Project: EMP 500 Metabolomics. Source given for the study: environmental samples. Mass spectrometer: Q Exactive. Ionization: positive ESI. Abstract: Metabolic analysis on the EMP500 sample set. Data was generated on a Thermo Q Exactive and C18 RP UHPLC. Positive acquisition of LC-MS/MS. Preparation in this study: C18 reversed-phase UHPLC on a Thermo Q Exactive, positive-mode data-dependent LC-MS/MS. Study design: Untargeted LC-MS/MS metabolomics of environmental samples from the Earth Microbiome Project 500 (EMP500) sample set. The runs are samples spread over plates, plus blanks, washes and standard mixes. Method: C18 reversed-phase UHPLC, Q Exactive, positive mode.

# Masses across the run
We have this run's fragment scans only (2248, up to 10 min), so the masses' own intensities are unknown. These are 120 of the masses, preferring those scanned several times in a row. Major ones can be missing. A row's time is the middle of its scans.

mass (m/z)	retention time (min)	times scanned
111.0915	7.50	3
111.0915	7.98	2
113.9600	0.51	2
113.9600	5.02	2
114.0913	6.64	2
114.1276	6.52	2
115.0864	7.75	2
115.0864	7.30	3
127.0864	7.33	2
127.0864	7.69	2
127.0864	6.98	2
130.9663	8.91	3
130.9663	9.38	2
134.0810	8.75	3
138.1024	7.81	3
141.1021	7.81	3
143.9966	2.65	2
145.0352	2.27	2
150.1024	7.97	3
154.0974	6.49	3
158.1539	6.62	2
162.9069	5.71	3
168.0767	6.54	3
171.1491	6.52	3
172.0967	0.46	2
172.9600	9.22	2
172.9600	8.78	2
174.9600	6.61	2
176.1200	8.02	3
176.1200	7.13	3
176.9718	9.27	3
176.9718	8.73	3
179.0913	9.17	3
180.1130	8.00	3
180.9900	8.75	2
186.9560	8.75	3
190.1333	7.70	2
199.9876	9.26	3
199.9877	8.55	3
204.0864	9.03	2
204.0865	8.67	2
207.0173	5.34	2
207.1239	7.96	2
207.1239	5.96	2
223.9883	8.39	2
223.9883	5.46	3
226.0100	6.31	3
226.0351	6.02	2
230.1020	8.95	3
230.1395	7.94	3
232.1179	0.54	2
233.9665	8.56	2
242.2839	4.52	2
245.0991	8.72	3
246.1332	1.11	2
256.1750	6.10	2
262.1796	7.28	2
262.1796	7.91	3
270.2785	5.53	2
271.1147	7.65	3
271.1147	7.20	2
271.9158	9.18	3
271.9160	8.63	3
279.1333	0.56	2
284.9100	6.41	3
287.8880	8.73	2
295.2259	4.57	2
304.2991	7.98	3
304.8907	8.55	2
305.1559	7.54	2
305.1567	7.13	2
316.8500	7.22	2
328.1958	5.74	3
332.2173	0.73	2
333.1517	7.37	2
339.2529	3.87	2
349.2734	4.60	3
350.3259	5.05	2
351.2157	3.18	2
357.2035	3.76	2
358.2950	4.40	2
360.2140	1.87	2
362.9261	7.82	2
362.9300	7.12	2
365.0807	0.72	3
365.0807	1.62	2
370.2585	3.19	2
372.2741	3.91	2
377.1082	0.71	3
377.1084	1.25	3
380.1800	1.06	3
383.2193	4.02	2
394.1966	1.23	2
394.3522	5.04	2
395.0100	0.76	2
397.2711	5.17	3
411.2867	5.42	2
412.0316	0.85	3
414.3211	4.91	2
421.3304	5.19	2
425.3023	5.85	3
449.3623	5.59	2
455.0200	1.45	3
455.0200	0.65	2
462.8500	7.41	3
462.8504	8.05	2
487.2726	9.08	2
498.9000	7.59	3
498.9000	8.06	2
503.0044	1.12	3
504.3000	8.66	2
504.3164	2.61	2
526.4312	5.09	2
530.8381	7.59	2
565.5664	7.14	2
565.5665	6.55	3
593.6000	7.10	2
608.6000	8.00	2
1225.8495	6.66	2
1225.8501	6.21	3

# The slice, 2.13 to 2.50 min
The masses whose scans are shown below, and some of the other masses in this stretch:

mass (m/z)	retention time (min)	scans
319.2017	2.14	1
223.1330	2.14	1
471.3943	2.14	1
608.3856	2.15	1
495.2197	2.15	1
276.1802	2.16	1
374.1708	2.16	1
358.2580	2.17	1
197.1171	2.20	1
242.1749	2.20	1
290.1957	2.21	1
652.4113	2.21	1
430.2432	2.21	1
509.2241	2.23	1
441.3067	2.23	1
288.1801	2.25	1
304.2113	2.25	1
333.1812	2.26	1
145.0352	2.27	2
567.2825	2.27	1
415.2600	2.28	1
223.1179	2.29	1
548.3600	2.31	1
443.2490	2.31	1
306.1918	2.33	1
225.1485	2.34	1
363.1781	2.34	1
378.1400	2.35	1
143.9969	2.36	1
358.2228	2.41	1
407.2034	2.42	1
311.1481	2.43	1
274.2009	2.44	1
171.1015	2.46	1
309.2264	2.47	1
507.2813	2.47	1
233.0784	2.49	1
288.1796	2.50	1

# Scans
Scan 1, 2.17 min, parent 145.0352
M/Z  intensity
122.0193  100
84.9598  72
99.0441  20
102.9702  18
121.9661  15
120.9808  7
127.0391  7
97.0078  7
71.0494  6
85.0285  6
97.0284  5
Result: Fragments with one fitting formula: 85.0285 C4H5O2+.

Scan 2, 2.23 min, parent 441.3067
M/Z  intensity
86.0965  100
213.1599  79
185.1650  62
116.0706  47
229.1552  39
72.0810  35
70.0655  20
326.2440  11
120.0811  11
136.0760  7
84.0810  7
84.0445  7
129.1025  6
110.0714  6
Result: C22H41N4O5+; most likely C22H40N4O5 as [M+H]+. No structure assigned. Estimated probability 1.00.
Assigned peaks: 70.0655: C4H8N+ | 72.0810: C4H10N+ | 84.0445: C4H6NO+ | 84.0810: C5H10N+ | 86.0965: C5H12N+ | 110.0714: C5H8N3+ | 116.0706: C5H10NO2+ | 120.0811: C8H10N+ | 129.1025: C6H13N2O+ | 136.0760: C8H10NO+ | 185.1650: C10H21N2O+ | 213.1599: C11H21N2O2+ | 229.1552: C11H21N2O3+ | 326.2440: C17H32N3O3+

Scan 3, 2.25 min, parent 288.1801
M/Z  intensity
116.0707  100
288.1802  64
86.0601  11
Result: Ion formula probably C14H26NO5+. Estimated probability 0.68.
Assigned peaks: 86.0601: C4H8NO+ | 116.0707: C5H10NO2+ | 288.1802: C14H26NO5+ (precursor)

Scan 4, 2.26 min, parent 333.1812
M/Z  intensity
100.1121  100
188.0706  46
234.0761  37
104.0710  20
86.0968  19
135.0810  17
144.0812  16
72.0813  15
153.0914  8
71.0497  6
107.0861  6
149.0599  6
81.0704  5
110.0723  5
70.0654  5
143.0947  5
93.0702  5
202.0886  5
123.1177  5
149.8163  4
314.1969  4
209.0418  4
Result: Ranked ion formulas (unconfirmed): C18H25N2O4+, score 0.25. Fragments with one fitting formula: 144.0812 C10H10N+, 135.0810 C9H11O+, 107.0861 C8H11+, 104.0710 C4H10NO2+, 100.1121 C6H14N+, 86.0968 C5H12N+, 81.0704 C6H9+, 72.0813 C4H10N+, 71.0497 C4H7O+. Possible markers: 86.0968 (leucine or isoleucine immonium).

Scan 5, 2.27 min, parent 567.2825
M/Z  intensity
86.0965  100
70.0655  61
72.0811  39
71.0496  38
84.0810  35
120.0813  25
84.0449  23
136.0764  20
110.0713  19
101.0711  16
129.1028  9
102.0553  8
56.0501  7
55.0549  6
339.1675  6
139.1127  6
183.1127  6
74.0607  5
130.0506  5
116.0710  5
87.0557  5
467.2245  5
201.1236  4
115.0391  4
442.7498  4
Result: Fragments with one fitting formula: 136.0764 C8H10NO+, 129.1028 C6H13N2O+, 120.0813 C8H10N+, 102.0553 C4H8NO2+, 101.0711 C4H9N2O+, 86.0965 C5H12N+, 84.0810 C5H10N+, 84.0449 C4H6NO+, 74.0607 C3H8NO+, 72.0811 C4H10N+, 71.0496 C4H7O+, 70.0655 C4H8N+, 56.0501 C3H6N+, 55.0549 C4H7+. Possible markers: 136.0764 (tyrosine immonium), 120.0813 (phenylalanine immonium), 86.0965 (leucine or isoleucine immonium).

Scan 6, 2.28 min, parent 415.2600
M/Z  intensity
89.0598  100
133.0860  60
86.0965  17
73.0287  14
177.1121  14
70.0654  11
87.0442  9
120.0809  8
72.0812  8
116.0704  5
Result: Fragments with one fitting formula: 120.0809 C8H10N+, 89.0598 C4H9O2+, 87.0442 C4H7O2+, 86.0965 C5H12N+, 73.0287 C3H5O2+, 72.0812 C4H10N+, 70.0654 C4H8N+. Possible markers: 89.0598 (polyethylene glycol unit), 86.0965 (leucine or isoleucine immonium).

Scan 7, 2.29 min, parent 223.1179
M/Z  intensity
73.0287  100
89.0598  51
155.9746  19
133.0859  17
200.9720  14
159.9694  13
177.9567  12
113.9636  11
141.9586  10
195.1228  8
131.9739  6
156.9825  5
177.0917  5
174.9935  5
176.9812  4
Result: [M+H]+ of C9H18O6; best candidate, uncertain: 2-[2-[2-(2-hydroxyethoxy)ethoxy]ethoxy]ethyl formate, O=COCCOCCOCCOCCO. Estimated probability 0.50. Likely class: Carboxylic acids and derivatives.
Assigned peaks: 73.0287: C3H5O2+ | 89.0598: C4H9O2+ | 133.0859: C6H13O3+ (C3H6O3 lost) | 195.1228: C8H19O5+ (CO lost)
Possible structures for C9H18O6 [M+H]+ (probability): 50% 2-[2-[2-(2-hydroxyethoxy)ethoxy]ethoxy]ethyl formate, O=COCCOCCOCCOCCO | 50% other

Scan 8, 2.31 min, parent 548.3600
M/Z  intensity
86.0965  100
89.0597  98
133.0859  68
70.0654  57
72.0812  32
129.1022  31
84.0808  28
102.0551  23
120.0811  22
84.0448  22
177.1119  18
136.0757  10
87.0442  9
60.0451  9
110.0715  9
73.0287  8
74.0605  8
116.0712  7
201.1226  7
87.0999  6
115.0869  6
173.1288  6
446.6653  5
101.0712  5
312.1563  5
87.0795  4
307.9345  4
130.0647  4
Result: Ion formula probably C24H54NO12+. Estimated probability 0.66.
Assigned peaks: 60.0451: C2H6NO+ | 70.0654: C4H8N+ | 72.0812: C4H10N+ | 73.0287: C3H5O2+ | 74.0605: C3H8NO+ | 84.0448: C4H6NO+ | 84.0808: C5H10N+ | 86.0965: C5H12N+ | 87.0442: C4H7O2+ | 87.0795: C5H11O+ | 89.0597: C4H9O2+ | 102.0551: C4H8NO2+ | 116.0712: C5H10NO2+ | 120.0811: C8H10N+ | 130.0647: C9H8N+ | 133.0859: C6H13O3+ | 136.0757: C8H10NO+ | 177.1119: C8H17O4+

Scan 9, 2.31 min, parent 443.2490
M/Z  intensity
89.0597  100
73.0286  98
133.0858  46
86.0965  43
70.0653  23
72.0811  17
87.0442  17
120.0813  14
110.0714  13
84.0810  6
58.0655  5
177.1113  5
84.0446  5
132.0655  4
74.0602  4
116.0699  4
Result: Ranked ion formulas (unconfirmed): C20H35N4O7+, score 0.16. Fragments with one fitting formula: 120.0813 C8H10N+, 89.0597 C4H9O2+, 87.0442 C4H7O2+, 86.0965 C5H12N+, 84.0810 C5H10N+, 73.0286 C3H5O2+, 72.0811 C4H10N+, 70.0653 C4H8N+, 58.0655 C3H8N+. Possible markers: 89.0597 (polyethylene glycol unit), 86.0965 (leucine or isoleucine immonium), 70.0653 (proline immonium).

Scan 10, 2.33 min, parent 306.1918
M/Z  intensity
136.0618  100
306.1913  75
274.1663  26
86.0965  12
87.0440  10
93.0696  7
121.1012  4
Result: Ion formula probably C15H24N5O2+. Estimated probability 0.51.
Assigned peaks: 86.0965: C5H12N+ | 87.0440: C4H7O2+ | 93.0696: C7H9+ | 121.1012: C9H13+ | 136.0618: C5H6N5+ | 274.1663: C14H20N5O+ (CH4O lost) | 306.1913: C15H24N5O2+ (precursor)

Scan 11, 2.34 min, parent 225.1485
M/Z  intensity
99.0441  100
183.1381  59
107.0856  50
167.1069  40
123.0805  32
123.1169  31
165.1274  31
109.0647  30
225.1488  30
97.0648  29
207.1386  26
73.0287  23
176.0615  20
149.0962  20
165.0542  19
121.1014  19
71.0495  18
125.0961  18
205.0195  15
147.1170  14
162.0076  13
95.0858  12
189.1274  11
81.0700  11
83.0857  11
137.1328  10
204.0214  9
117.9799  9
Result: Ion formula C13H21O3+; adduct and structure open. Estimated probability 1.00.
Assigned peaks: 71.0495: C4H7O+ | 73.0287: C3H5O2+ | 81.0700: C6H9+ | 83.0857: C6H11+ | 95.0858: C7H11+ | 97.0648: C6H9O+ | 99.0441: C5H7O2+ | 107.0856: C8H11+ | 109.0647: C7H9O+ | 121.1014: C9H13+ | 123.0805: C8H11O+ | 123.1169: C9H15+ | 125.0961: C8H13O+ | 137.1328: C10H17+ (C3H4O3 lost) | 147.1170: C11H15+ (C2H6O3 lost) | 149.0962: C10H13O+ (C3H8O2 lost) | 165.1274: C11H17O+ (C2H4O2 lost) | 167.1069: C10H15O2+ (C3H6O lost) | 183.1381: C11H19O2+ (C2H2O lost) | 189.1274: C13H17O+ (2 H2O lost) | 207.1386: C13H19O2+ (H2O lost) | 225.1488: C13H21O3+ (precursor)

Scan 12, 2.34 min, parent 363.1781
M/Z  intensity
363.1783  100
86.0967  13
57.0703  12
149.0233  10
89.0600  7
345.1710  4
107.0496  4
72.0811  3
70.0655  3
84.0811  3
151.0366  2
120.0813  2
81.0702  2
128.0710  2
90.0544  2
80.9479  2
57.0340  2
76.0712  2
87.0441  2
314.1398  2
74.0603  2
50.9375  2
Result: Fragments with one fitting formula: 128.0710 C6H10NO2+, 120.0813 C8H10N+, 107.0496 C7H7O+, 90.0544 C3H8NO2+, 89.0600 C4H9O2+, 87.0441 C4H7O2+, 86.0967 C5H12N+, 84.0811 C5H10N+, 81.0702 C6H9+, 74.0603 C3H8NO+, 72.0811 C4H10N+, 70.0655 C4H8N+, 57.0703 C4H9+, 57.0340 C3H5O+. Possible markers: 120.0813 (phenylalanine immonium), 89.0600 (polyethylene glycol unit), 86.0967 (leucine or isoleucine immonium).

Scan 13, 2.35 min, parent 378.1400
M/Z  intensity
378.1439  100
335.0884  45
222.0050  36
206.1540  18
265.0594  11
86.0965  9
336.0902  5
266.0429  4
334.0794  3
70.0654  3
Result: Fragments with one fitting formula: 86.0965 C5H12N+, 70.0654 C4H8N+. Possible markers: 86.0965 (leucine or isoleucine immonium).

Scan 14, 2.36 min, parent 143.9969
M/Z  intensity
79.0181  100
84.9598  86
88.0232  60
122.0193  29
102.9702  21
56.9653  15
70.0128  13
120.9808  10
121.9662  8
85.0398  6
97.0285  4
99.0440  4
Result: Fragments with one fitting formula: 79.0181 C5H3O+.

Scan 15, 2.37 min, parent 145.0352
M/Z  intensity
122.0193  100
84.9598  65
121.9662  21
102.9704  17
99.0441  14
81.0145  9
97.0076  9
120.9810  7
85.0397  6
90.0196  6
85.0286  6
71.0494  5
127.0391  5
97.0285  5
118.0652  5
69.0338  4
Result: Fragments with one fitting formula: 85.0286 C4H5O2+.

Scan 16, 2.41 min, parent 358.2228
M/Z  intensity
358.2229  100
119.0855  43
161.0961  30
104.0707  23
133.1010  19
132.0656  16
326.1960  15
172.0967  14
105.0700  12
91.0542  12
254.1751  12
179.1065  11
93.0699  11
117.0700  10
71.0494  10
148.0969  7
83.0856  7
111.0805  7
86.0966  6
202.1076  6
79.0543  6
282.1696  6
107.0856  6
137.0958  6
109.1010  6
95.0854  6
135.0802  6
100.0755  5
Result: Ranked ion formulas (unconfirmed): C18H32NO6+, score 0.58. If C18H32NO6+: fragments: 326.1960 C17H28NO5+, 282.1696 C15H24NO4+, 254.1751 C14H24NO3+, 202.1076 C9H16NO4+, 179.1065 C11H15O2+, 172.0967 C8H14NO3+, 161.0961 C11H13O+, 137.0958 C9H13O+, 135.0802 C9H11O+, 133.1010 C10H13+, 119.0855 C9H11+, 117.0700 C9H9+, 111.0805 C7H11O+, 109.1010 C8H13+, 107.0856 C8H11+, 105.0700 C8H9+, 95.0854 C7H11+, 93.0699 C7H9+, 91.0542 C7H7+, 83.0856 C6H11+, 79.0543 C6H7+, 71.0494 C4H7O+. Precursor loses CH4O to 326.1960.

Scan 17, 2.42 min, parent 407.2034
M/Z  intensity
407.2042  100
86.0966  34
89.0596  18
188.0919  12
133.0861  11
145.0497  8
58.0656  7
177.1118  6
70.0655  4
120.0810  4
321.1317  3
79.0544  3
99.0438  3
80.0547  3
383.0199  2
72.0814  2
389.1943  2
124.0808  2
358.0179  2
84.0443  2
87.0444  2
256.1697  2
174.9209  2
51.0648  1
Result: Ranked ion formulas (unconfirmed): C17H31N2O9+, score 0.14. Fragments with one fitting formula: 133.0861 C6H13O3+, 120.0810 C8H10N+, 89.0596 C4H9O2+, 87.0444 C4H7O2+, 86.0966 C5H12N+, 84.0443 C4H6NO+, 79.0544 C6H7+, 72.0814 C4H10N+, 70.0655 C4H8N+, 58.0656 C3H8N+. Possible markers: 133.0861 (polyethylene glycol unit), 89.0596 (polyethylene glycol unit), 86.0966 (leucine or isoleucine immonium).

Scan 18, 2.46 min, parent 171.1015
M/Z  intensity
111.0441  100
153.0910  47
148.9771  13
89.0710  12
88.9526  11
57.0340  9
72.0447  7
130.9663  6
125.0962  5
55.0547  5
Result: C9H15O3+; most likely C9H14O3 as [M+H]+. No structure assigned. Estimated probability 0.94.
Assigned peaks: 55.0547: C4H7+ | 57.0340: C3H5O+ | 111.0441: C6H7O2+ (C3H8O lost) | 125.0962: C8H13O+ (CH2O2 lost) | 153.0910: C9H13O2+ (H2O lost)

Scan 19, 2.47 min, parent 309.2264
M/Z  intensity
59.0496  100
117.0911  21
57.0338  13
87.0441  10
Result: C15H33O6+; most likely C15H32O6 as [M+H]+. No structure assigned. Estimated probability 0.96. Likely class: Organooxygen compounds.
Assigned peaks: 57.0338: C3H5O+ | 59.0496: C3H7O+ | 87.0441: C4H7O2+ | 117.0911: C6H13O2+
Possible structures for C15H32O6 [M+H]+ (probability): 28% PPG (5), CC(O)COC(C)COC(C)COC(C)COC(C)CO | 8% CC(O)COCC(C)OC(C)COCC(C)OC(C)CO | 4% CC(O)COC(C)COCC(C)OCC(C)OCC(C)O | 3% OCCCOCCCOCCCOCCCOCCCO | 57% other

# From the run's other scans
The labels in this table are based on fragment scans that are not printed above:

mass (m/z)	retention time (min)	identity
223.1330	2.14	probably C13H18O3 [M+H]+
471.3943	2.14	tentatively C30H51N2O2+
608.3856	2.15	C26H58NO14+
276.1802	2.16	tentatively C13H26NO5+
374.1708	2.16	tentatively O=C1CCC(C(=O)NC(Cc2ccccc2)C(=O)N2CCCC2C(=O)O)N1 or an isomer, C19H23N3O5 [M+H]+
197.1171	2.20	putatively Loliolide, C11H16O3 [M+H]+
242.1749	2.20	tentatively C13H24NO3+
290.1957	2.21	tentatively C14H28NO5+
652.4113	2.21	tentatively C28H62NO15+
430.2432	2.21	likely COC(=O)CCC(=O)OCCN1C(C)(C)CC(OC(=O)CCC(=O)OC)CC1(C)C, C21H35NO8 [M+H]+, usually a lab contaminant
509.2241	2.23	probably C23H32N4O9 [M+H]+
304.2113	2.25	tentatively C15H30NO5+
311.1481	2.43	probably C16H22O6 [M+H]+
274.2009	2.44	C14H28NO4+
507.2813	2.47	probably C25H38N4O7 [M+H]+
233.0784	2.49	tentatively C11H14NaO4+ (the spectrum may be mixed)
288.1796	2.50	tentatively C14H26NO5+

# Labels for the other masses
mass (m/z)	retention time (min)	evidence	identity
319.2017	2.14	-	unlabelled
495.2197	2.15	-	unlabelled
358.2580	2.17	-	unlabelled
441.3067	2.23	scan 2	probably C22H40N4O5 [M+H]+
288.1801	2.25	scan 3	tentatively C14H26NO5+
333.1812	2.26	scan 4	unlabelled
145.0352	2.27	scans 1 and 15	unlabelled
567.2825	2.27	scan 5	unlabelled
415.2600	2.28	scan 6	unlabelled
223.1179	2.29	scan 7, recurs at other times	tentatively 2-[2-[2-(2-hydroxyethoxy)ethoxy]ethoxy]ethyl formate, C9H18O6 [M+H]+, usually a lab contaminant (perhaps background, or a peak's tail)
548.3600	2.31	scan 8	tentatively C24H54NO12+
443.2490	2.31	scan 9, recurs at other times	unlabelled (perhaps background, or a peak's tail)
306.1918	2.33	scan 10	tentatively C15H24N5O2+
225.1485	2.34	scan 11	C13H21O3+
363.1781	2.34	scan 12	unlabelled
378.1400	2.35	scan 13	unlabelled
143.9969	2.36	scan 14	unlabelled
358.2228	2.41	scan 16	unlabelled
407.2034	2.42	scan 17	unlabelled
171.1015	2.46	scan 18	probably C9H14O3 [M+H]+
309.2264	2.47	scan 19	probably C15H32O6 [M+H]+